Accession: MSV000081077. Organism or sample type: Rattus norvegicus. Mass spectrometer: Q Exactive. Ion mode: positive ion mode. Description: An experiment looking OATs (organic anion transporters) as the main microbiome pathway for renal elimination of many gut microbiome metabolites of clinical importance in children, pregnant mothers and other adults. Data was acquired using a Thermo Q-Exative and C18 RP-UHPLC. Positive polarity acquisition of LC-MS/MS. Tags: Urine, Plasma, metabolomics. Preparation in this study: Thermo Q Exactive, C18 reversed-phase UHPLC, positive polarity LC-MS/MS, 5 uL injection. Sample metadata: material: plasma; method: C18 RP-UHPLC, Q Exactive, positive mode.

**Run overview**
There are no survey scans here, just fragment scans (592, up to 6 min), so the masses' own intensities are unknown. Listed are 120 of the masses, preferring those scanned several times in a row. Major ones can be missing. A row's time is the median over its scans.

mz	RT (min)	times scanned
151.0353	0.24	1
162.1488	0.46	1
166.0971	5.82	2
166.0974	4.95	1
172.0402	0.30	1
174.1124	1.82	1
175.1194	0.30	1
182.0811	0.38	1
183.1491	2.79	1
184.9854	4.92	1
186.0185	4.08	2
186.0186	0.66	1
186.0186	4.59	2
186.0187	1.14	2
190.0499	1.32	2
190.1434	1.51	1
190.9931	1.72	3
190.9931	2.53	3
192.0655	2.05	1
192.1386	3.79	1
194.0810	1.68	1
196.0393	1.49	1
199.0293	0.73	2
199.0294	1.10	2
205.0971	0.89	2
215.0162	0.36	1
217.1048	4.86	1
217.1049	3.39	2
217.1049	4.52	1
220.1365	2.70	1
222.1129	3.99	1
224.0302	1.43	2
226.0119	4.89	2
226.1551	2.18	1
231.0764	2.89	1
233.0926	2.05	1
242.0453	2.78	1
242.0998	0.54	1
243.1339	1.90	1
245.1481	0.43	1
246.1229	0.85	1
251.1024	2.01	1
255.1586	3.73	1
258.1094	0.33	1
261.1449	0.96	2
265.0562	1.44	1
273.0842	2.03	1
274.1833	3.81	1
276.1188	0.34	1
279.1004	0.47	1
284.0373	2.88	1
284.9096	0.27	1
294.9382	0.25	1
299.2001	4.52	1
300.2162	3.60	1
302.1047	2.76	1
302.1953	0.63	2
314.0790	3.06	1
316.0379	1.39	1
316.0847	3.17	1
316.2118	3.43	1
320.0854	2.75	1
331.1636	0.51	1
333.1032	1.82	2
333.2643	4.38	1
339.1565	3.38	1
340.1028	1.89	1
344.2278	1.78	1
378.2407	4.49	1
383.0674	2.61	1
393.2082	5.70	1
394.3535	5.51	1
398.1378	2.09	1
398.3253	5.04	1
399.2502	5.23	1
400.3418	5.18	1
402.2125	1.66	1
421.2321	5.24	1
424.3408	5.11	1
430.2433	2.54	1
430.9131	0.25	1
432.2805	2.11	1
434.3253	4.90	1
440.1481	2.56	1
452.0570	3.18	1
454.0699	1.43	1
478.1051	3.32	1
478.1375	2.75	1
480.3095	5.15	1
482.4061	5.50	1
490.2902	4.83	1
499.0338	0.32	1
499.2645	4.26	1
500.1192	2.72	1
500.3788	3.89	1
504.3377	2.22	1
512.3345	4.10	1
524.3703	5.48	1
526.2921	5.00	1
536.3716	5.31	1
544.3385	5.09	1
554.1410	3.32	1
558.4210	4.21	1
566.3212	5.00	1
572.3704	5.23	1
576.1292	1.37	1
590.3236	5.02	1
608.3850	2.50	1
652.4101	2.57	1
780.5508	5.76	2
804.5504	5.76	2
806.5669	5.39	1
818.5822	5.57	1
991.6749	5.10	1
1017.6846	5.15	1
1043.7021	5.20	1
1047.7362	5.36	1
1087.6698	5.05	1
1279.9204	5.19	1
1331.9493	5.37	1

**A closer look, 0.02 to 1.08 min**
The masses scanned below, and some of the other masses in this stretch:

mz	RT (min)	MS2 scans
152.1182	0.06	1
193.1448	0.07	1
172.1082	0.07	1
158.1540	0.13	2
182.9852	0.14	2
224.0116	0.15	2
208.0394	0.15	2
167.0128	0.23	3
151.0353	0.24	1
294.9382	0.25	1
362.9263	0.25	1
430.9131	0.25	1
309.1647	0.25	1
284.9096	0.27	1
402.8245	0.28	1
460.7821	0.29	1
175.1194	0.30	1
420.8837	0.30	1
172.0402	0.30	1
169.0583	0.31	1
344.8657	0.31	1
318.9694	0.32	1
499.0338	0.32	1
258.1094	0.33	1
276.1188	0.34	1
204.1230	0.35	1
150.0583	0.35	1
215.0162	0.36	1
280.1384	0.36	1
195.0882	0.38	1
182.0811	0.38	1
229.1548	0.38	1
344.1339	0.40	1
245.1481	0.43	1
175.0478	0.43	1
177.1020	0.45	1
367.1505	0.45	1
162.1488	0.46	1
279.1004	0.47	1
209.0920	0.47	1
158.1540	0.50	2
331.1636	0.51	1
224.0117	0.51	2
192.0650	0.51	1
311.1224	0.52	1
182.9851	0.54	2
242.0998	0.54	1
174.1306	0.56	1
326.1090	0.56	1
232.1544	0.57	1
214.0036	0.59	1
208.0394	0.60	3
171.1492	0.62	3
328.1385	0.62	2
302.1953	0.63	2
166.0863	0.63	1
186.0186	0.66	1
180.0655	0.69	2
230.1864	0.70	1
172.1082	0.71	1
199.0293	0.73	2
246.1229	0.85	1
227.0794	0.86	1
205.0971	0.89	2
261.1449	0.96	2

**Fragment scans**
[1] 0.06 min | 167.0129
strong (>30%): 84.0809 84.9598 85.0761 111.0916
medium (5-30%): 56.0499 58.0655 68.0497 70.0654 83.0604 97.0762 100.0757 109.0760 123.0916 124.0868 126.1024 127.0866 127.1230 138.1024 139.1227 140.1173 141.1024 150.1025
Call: No formula scored well. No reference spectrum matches.

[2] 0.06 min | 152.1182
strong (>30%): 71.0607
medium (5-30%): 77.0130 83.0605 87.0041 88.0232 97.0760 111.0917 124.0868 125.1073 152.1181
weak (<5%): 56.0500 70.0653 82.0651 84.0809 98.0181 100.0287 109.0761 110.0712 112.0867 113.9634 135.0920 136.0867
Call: Ion formula C8H14N3+; adduct and structure open.
Peaks:
  56.0500 C3H6N+ loss of C5H8N2
  70.0653 C4H8N+ loss of C4H6N2
  71.0607 C3H7N2+ loss of C5H7N
  77.0130 C4HN2+
  82.0651 C5H8N+ loss of C3H6N2
  83.0605 C4H7N2+ loss of C4H7N
  97.0760 C5H9N2+ loss of C3H5N
  109.0761 C6H9N2+ loss of C2H5N
  110.0712 C5H8N3+ loss of C3H6
  111.0917 C6H11N2+ loss of C2H3N
  124.0868 C6H10N3+ loss of C2H4
  125.1073 C7H13N2+ loss of HCN
  152.1181 C8H14N3+ (precursor)

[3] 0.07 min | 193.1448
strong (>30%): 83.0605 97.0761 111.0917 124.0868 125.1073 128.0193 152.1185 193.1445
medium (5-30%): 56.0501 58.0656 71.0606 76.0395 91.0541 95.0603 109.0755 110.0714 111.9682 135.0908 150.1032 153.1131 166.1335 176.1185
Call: Ion formula C10H17N4+; adduct and structure open. This ion alone may not settle the call.
Peaks:
  56.0501 C3H6N+
  58.0656 C3H8N+
  71.0606 C3H7N2+
  83.0605 C4H7N2+
  91.0541 C7H7+
  95.0603 C5H7N2+ loss of C5H10N2
  97.0761 C5H9N2+ loss of C5H8N2
  109.0755 C6H9N2+ loss of C4H8N2
  110.0714 C5H8N3+ loss of C5H9N
  111.0917 C6H11N2+ loss of C4H6N2
  124.0868 C6H10N3+ loss of C4H7N
  125.1073 C7H13N2+ loss of C3H4N2
  135.0908 C8H11N2+ loss of C2H6N2
  150.1032 C8H12N3+ loss of C2H5N
  152.1185 C8H14N3+ loss of C2H3N
  153.1131 C7H13N4+ loss of C3H4
  166.1335 C9H16N3+ loss of HCN
  176.1185 C10H14N3+ loss of NH3
  193.1445 C10H17N4+ (precursor)

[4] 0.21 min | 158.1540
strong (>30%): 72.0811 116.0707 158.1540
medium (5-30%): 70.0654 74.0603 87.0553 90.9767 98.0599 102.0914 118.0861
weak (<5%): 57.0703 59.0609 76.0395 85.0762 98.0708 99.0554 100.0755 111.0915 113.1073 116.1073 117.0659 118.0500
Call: Likely formula C9H19NO ([M+H]+, ion C9H20NO+).
Peaks:
  57.0703 C4H9+
  70.0654 C4H8N+ loss of C5H12O
  72.0811 C4H10N+ loss of C5H10O
  74.0603 C3H8NO+ loss of C6H12
  100.0755 C5H10NO+ loss of C4H10
  102.0914 C5H12NO+ loss of C4H8
  116.1073 C6H14NO+ loss of C3H6
  158.1540 C9H20NO+ (precursor)

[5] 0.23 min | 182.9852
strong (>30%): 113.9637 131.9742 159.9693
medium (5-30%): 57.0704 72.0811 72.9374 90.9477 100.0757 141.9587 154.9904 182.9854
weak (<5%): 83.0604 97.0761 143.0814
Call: Likely inorganic or metal-containing ion.

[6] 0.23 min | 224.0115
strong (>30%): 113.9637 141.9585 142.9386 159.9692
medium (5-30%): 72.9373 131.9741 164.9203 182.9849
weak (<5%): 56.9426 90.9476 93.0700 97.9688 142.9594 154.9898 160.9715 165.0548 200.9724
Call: Likely inorganic or metal-containing ion.

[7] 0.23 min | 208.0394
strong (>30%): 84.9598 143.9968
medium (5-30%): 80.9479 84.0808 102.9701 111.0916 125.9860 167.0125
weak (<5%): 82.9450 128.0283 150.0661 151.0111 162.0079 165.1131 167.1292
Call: Likely calcium adduct ion: CaC7H10N3O2+.

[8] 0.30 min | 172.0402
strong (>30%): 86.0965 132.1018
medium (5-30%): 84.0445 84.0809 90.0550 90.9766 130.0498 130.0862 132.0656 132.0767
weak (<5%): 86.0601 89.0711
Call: Ion formula C5H11NNaO2S+; adduct and structure open. This ion alone may not settle the call. Much of the strong signal is not assigned to this ion.

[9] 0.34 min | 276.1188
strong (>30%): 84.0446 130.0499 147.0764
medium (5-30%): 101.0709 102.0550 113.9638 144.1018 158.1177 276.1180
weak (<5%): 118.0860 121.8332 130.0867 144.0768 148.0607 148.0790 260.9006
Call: Ion formula C10H18N3O6+; adduct and structure open. Class: Carboxylic acids and derivatives.
Peaks:
  84.0446 C4H6NO+
  101.0709 C4H9N2O+
  102.0550 C4H8NO2+
  130.0499 C5H8NO3+
  144.0768 C5H10N3O2+
  144.1018 C7H14NO2+
  147.0764 C5H11N2O3+
  158.1177 C8H16NO2+
  276.1180 C10H18N3O6+ (precursor)

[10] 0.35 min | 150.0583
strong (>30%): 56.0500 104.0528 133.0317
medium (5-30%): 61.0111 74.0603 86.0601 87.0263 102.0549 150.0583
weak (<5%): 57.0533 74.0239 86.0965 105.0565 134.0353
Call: Level 2: Methionine | C5H11NO2S | [M+H]+ | CSCCC(N)C(=O)O Regioisomers cannot be ruled out by MS2. Class: Carboxylic acids and derivatives.
Peaks:
  56.0500 C3H6N+ loss of C2H6O2S
  61.0111 C2H5S+ loss of C3H7NO2
  74.0239 C2H4NO2+ loss of C3H8S
  74.0603 C3H8NO+ loss of C2H4OS
  87.0263 C4H7S+ loss of CH5NO2
  102.0549 C4H8NO2+ loss of CH4S
  104.0528 C4H10NS+ loss of CH2O2
  133.0317 C5H9O2S+ loss of NH3
  150.0583 C5H12NO2S+ (precursor)

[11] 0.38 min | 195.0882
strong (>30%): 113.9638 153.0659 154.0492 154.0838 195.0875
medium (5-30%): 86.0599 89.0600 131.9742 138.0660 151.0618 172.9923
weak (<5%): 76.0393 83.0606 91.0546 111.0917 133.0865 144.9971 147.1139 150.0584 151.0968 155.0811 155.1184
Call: Small ions: 153.0659 C7H9N2O2+, 138.0660 C6H8N3O+, 133.0865 C6H13O3+, 111.0917 C6H11N2+, 91.0546 C7H7+, 89.0600 C4H9O2+, 86.0599 C4H8NO+, 83.0606 C4H7N2+, 76.0393 C2H6NO2+. No formula scored well. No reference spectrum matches.

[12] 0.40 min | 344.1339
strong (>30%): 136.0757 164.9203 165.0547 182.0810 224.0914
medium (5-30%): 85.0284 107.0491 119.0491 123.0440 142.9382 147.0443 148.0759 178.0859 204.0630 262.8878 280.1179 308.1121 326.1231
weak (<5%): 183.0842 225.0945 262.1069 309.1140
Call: Ion formula C15H22NO8+; adduct and structure open. Class: Carboxylic acids and derivatives.
Peaks:
  85.0284 C4H5O2+
  107.0491 C7H7O+
  119.0491 C8H7O+
  123.0440 C7H7O2+
  136.0757 C8H10NO+
  147.0443 C9H7O2+
  148.0759 C9H10NO+
  165.0547 C9H9O3+
  178.0859 C10H12NO2+
  182.0810 C9H12NO3+
  224.0914 C11H14NO4+
  262.1069 C14H16NO4+
  280.1179 C14H18NO5+ loss of CH2O2 + H2O
  308.1121 C15H18NO6+ loss of 2 H2O
  326.1231 C15H20NO7+ loss of H2O

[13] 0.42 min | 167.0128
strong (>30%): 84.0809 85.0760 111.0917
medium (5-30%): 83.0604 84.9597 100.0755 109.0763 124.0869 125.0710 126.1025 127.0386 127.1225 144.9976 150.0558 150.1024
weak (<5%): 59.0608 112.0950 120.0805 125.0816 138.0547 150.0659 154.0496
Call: Likely inorganic or metal-containing ion. This scan alone may not settle the call.

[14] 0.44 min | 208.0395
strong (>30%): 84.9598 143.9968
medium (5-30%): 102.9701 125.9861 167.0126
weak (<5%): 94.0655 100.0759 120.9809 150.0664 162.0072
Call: Likely calcium adduct ion: CaC7H10N3O2+.

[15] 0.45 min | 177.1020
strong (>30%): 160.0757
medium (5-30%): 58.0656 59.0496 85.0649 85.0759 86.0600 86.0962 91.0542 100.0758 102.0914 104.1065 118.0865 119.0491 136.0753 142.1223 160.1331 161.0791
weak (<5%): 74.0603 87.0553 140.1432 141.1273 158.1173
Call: Likely formula C10H12N2O ([M+H]+, ion C10H13N2O+).
Peaks:
  58.0656 C3H8N+
  59.0496 C3H7O+
  85.0649 C5H9O+ loss of C5H4N2
  85.0759 C4H9N2+ loss of C6H4O
  86.0600 C4H8NO+ loss of C6H5N
  91.0542 C7H7+ loss of C3H6N2O
  100.0758 C5H10NO+ loss of C5H3N
  119.0491 C8H7O+ loss of C2H6N2
  136.0753 C8H10NO+ loss of C2H3N
  160.0757 C10H10NO+ loss of NH3

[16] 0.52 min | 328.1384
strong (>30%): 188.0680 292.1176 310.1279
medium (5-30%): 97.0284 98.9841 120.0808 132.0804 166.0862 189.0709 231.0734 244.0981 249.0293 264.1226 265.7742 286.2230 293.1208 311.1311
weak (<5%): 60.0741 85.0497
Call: Ion formula C15H22NO7+; adduct and structure open.
Peaks:
  97.0284 C5H5O2+
  120.0808 C8H10N+
  132.0804 C9H10N+
  166.0862 C9H12NO2+
  264.1226 C14H18NO4+ loss of CH2O2 + H2O
  292.1176 C15H18NO5+ loss of 2 H2O
  310.1279 C15H20NO6+ loss of H2O

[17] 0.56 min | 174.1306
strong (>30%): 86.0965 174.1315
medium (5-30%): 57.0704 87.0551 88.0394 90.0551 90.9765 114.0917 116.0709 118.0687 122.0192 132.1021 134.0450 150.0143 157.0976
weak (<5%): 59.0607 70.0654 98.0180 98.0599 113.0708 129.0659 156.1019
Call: Best ion formula, uncertain: C9H20NS+. This scan alone may not settle the call.

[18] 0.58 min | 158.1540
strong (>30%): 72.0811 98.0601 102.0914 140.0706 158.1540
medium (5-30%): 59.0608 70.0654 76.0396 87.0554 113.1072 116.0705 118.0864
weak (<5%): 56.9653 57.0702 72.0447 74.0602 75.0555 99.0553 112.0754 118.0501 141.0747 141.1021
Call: Likely formula C9H19NO ([M+H]+, ion C9H20NO+).

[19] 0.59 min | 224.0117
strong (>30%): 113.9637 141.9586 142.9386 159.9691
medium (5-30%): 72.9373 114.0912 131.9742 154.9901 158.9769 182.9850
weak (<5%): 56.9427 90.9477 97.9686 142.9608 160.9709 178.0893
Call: Likely inorganic or metal-containing ion.

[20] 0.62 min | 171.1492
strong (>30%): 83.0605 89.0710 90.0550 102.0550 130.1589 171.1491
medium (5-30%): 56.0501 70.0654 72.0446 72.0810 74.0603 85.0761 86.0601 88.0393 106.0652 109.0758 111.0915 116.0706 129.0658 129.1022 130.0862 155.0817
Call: Likely formula C9H18N2O ([M+H]+, ion C9H19N2O+). This scan alone may not settle the call.
Peaks:
  56.0501 C3H6N+
  70.0654 C4H8N+
  72.0446 C3H6NO+ loss of C6H13N
  72.0810 C4H10N+ loss of C5H9NO
  74.0603 C3H8NO+ loss of C6H11N
  83.0605 C4H7N2+ loss of C5H12O
  85.0761 C4H9N2+ loss of C5H10O
  86.0601 C4H8NO+ loss of C5H11N
  89.0710 C3H9N2O+ loss of C6H10
  109.0758 C6H9N2+
  111.0915 C6H11N2+ loss of C3H8O
  129.1022 C6H13N2O+ loss of C3H6
  171.1491 C9H19N2O+ (precursor)

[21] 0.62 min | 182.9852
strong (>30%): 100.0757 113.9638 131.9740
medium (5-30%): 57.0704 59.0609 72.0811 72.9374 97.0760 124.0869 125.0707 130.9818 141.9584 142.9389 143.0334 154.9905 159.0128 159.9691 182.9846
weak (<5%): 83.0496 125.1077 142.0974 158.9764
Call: Likely inorganic or metal-containing ion. This scan alone may not settle the call.

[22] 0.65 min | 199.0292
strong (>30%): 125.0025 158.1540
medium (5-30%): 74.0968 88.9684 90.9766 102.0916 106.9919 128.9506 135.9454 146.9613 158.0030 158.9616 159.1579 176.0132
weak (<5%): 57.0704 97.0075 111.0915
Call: Likely iron adduct ion: FeC7H13NO2+. This scan alone may not settle the call.

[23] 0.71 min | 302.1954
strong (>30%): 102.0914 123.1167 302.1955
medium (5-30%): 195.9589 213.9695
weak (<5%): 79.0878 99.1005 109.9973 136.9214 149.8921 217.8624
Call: Best ion formula, uncertain: C15H28NO5+.
Peaks:
  102.0914 C5H12NO+
  123.1167 C9H15+
  302.1955 C15H28NO5+ (precursor)
Possible structures for C15H27NO5 [M+H]+ (probability):
  CC1(C)CC(OC(=O)CCC(=O)O)CC(C)(C)N1CCO 0.10
  CC(O)N1C(C)(C)CC(OC(=O)CCC(=O)O)CC1(C)C 0.03
  something else 0.87

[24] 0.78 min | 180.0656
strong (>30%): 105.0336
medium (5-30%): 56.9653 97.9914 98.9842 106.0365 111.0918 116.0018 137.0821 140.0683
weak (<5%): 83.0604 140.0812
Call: Ion formula C9H10NO3+; adduct and structure open. Class: Benzene and substituted derivatives.
Peaks:
  105.0336 C7H5O+ loss of C2H5NO2

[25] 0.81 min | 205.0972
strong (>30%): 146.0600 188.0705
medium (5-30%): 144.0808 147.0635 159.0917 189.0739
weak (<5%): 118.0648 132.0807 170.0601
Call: Tryptophan, C11H12N2O2, [M+H]+, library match (level 2). SMILES NC(Cc1c[nH]c2ccccc12)C(=O)O The spectrum does not separate it from O=C(O)CNCc1c[nH]c2ccccc12. Class: Organoheterocyclic compounds / Indoles and derivatives.
Peaks:
  118.0648 C8H8N+ loss of C3H5NO2
  132.0807 C9H10N+ loss of C2H3NO2
  144.0808 C10H10N+ loss of CH3NO2
  146.0600 C9H8NO+ loss of C2H5NO
  159.0917 C10H11N2+ loss of CH2O2
  170.0601 C11H8NO+ loss of H2O + NH3
  188.0705 C11H10NO2+ loss of NH3

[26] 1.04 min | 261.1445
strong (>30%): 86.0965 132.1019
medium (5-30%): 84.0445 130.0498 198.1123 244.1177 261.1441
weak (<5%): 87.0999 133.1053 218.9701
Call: gamma-Glutamylleucine, C11H20N2O5, [M+H]+, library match (level 2). SMILES CC(C)CC(NC(=O)CCC(N)C(=O)O)C(=O)O Stereochemistry is not determined. Compound class: Organic acids and derivatives / Carboxylic acids and derivatives.
Peaks:
  84.0445 C4H6NO+
  86.0965 C5H12N+
  130.0498 C5H8NO3+
  132.1019 C6H14NO2+
  198.1123 C10H16NO3+ loss of CH5NO2
  244.1177 C11H18NO5+ loss of NH3
  261.1441 C11H21N2O5+ (precursor)

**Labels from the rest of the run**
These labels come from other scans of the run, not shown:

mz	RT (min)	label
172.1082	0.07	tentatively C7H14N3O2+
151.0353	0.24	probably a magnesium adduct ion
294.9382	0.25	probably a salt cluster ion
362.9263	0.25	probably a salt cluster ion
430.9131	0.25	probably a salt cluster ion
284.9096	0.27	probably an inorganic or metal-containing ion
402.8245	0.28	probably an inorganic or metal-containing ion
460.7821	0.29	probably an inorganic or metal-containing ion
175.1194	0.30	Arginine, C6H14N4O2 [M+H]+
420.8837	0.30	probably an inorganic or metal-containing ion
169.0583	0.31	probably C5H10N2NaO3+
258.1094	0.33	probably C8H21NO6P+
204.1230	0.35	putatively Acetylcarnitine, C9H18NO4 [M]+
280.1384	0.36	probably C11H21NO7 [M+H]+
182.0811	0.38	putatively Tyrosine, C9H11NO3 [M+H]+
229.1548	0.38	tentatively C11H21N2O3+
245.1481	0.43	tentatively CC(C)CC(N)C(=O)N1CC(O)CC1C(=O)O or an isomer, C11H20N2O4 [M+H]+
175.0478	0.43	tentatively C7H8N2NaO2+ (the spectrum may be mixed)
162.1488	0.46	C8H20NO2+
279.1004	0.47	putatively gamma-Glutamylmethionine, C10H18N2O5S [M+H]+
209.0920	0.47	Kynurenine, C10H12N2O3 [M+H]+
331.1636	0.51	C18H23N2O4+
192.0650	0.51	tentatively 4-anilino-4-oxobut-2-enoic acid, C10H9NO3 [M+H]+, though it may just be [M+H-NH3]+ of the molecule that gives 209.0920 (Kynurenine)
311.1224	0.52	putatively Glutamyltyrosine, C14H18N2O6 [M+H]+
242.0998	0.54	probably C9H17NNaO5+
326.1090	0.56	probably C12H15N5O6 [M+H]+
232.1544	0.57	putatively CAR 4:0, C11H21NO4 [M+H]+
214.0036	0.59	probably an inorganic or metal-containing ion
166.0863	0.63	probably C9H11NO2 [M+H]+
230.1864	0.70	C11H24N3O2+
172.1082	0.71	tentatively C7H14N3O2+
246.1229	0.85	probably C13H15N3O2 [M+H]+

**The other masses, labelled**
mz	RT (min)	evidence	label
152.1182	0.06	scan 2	C8H14N3+
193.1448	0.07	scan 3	probably C10H17N4+
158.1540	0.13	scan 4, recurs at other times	probably C9H19NO [M+H]+ (perhaps background, or a peak's tail)
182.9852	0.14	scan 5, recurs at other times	probably an inorganic or metal-containing ion (perhaps background, or a peak's tail)
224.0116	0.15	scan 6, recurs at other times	probably an inorganic or metal-containing ion (perhaps background, or a peak's tail)
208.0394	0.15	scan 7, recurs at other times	probably a calcium adduct ion (perhaps background, or a peak's tail)
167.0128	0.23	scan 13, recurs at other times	probably an inorganic or metal-containing ion (perhaps background, or a peak's tail)
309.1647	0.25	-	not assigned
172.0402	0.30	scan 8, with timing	probably [M+Na]+ of the molecule that gives 150.0583 (putatively Methionine)
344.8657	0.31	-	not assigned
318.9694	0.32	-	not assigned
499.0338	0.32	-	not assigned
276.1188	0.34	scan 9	C10H18N3O6+
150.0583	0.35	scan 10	putatively Methionine, C5H11NO2S [M+H]+
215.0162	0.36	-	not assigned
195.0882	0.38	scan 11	not assigned
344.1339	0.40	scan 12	C15H22NO8+
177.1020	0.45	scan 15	probably C10H12N2O [M+H]+
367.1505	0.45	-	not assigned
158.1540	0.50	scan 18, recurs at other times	probably C9H19NO [M+H]+ (perhaps background, or a peak's tail)
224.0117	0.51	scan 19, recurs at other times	probably an inorganic or metal-containing ion (perhaps background, or a peak's tail)
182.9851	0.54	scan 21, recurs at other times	probably an inorganic or metal-containing ion (perhaps background, or a peak's tail)
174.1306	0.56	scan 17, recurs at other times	tentatively C9H20NS+ (perhaps background, or a peak's tail)
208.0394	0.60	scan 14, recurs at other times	probably a calcium adduct ion (perhaps background, or a peak's tail)
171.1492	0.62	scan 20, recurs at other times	probably C9H18N2O [M+H]+ (perhaps background, or a peak's tail)
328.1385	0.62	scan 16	C15H22NO7+
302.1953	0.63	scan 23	tentatively C15H28NO5+
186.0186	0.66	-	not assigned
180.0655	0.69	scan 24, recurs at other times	C9H10NO3+ (perhaps background, or a peak's tail)
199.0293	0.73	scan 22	probably an iron adduct ion
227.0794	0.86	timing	probably [M+Na]+ of the molecule that gives 205.0971 (putatively Tryptophan or an isomer)
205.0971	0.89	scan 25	putatively Tryptophan or an isomer, C11H12N2O2 [M+H]+
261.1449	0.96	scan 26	putatively gamma-Glutamylleucine or an isomer, C11H20N2O5 [M+H]+

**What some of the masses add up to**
- At 0.35 min, 2 masses probably come from one molecule, putatively Methionine (C5H11NO2S): 150.0583 [M+H]+ and 172.0402 [M+Na]+.
- At 0.89 min, 2 masses probably come from one molecule, putatively Tryptophan or an isomer (C11H12N2O2): 205.0971 [M+H]+ and 227.0794 [M+Na]+.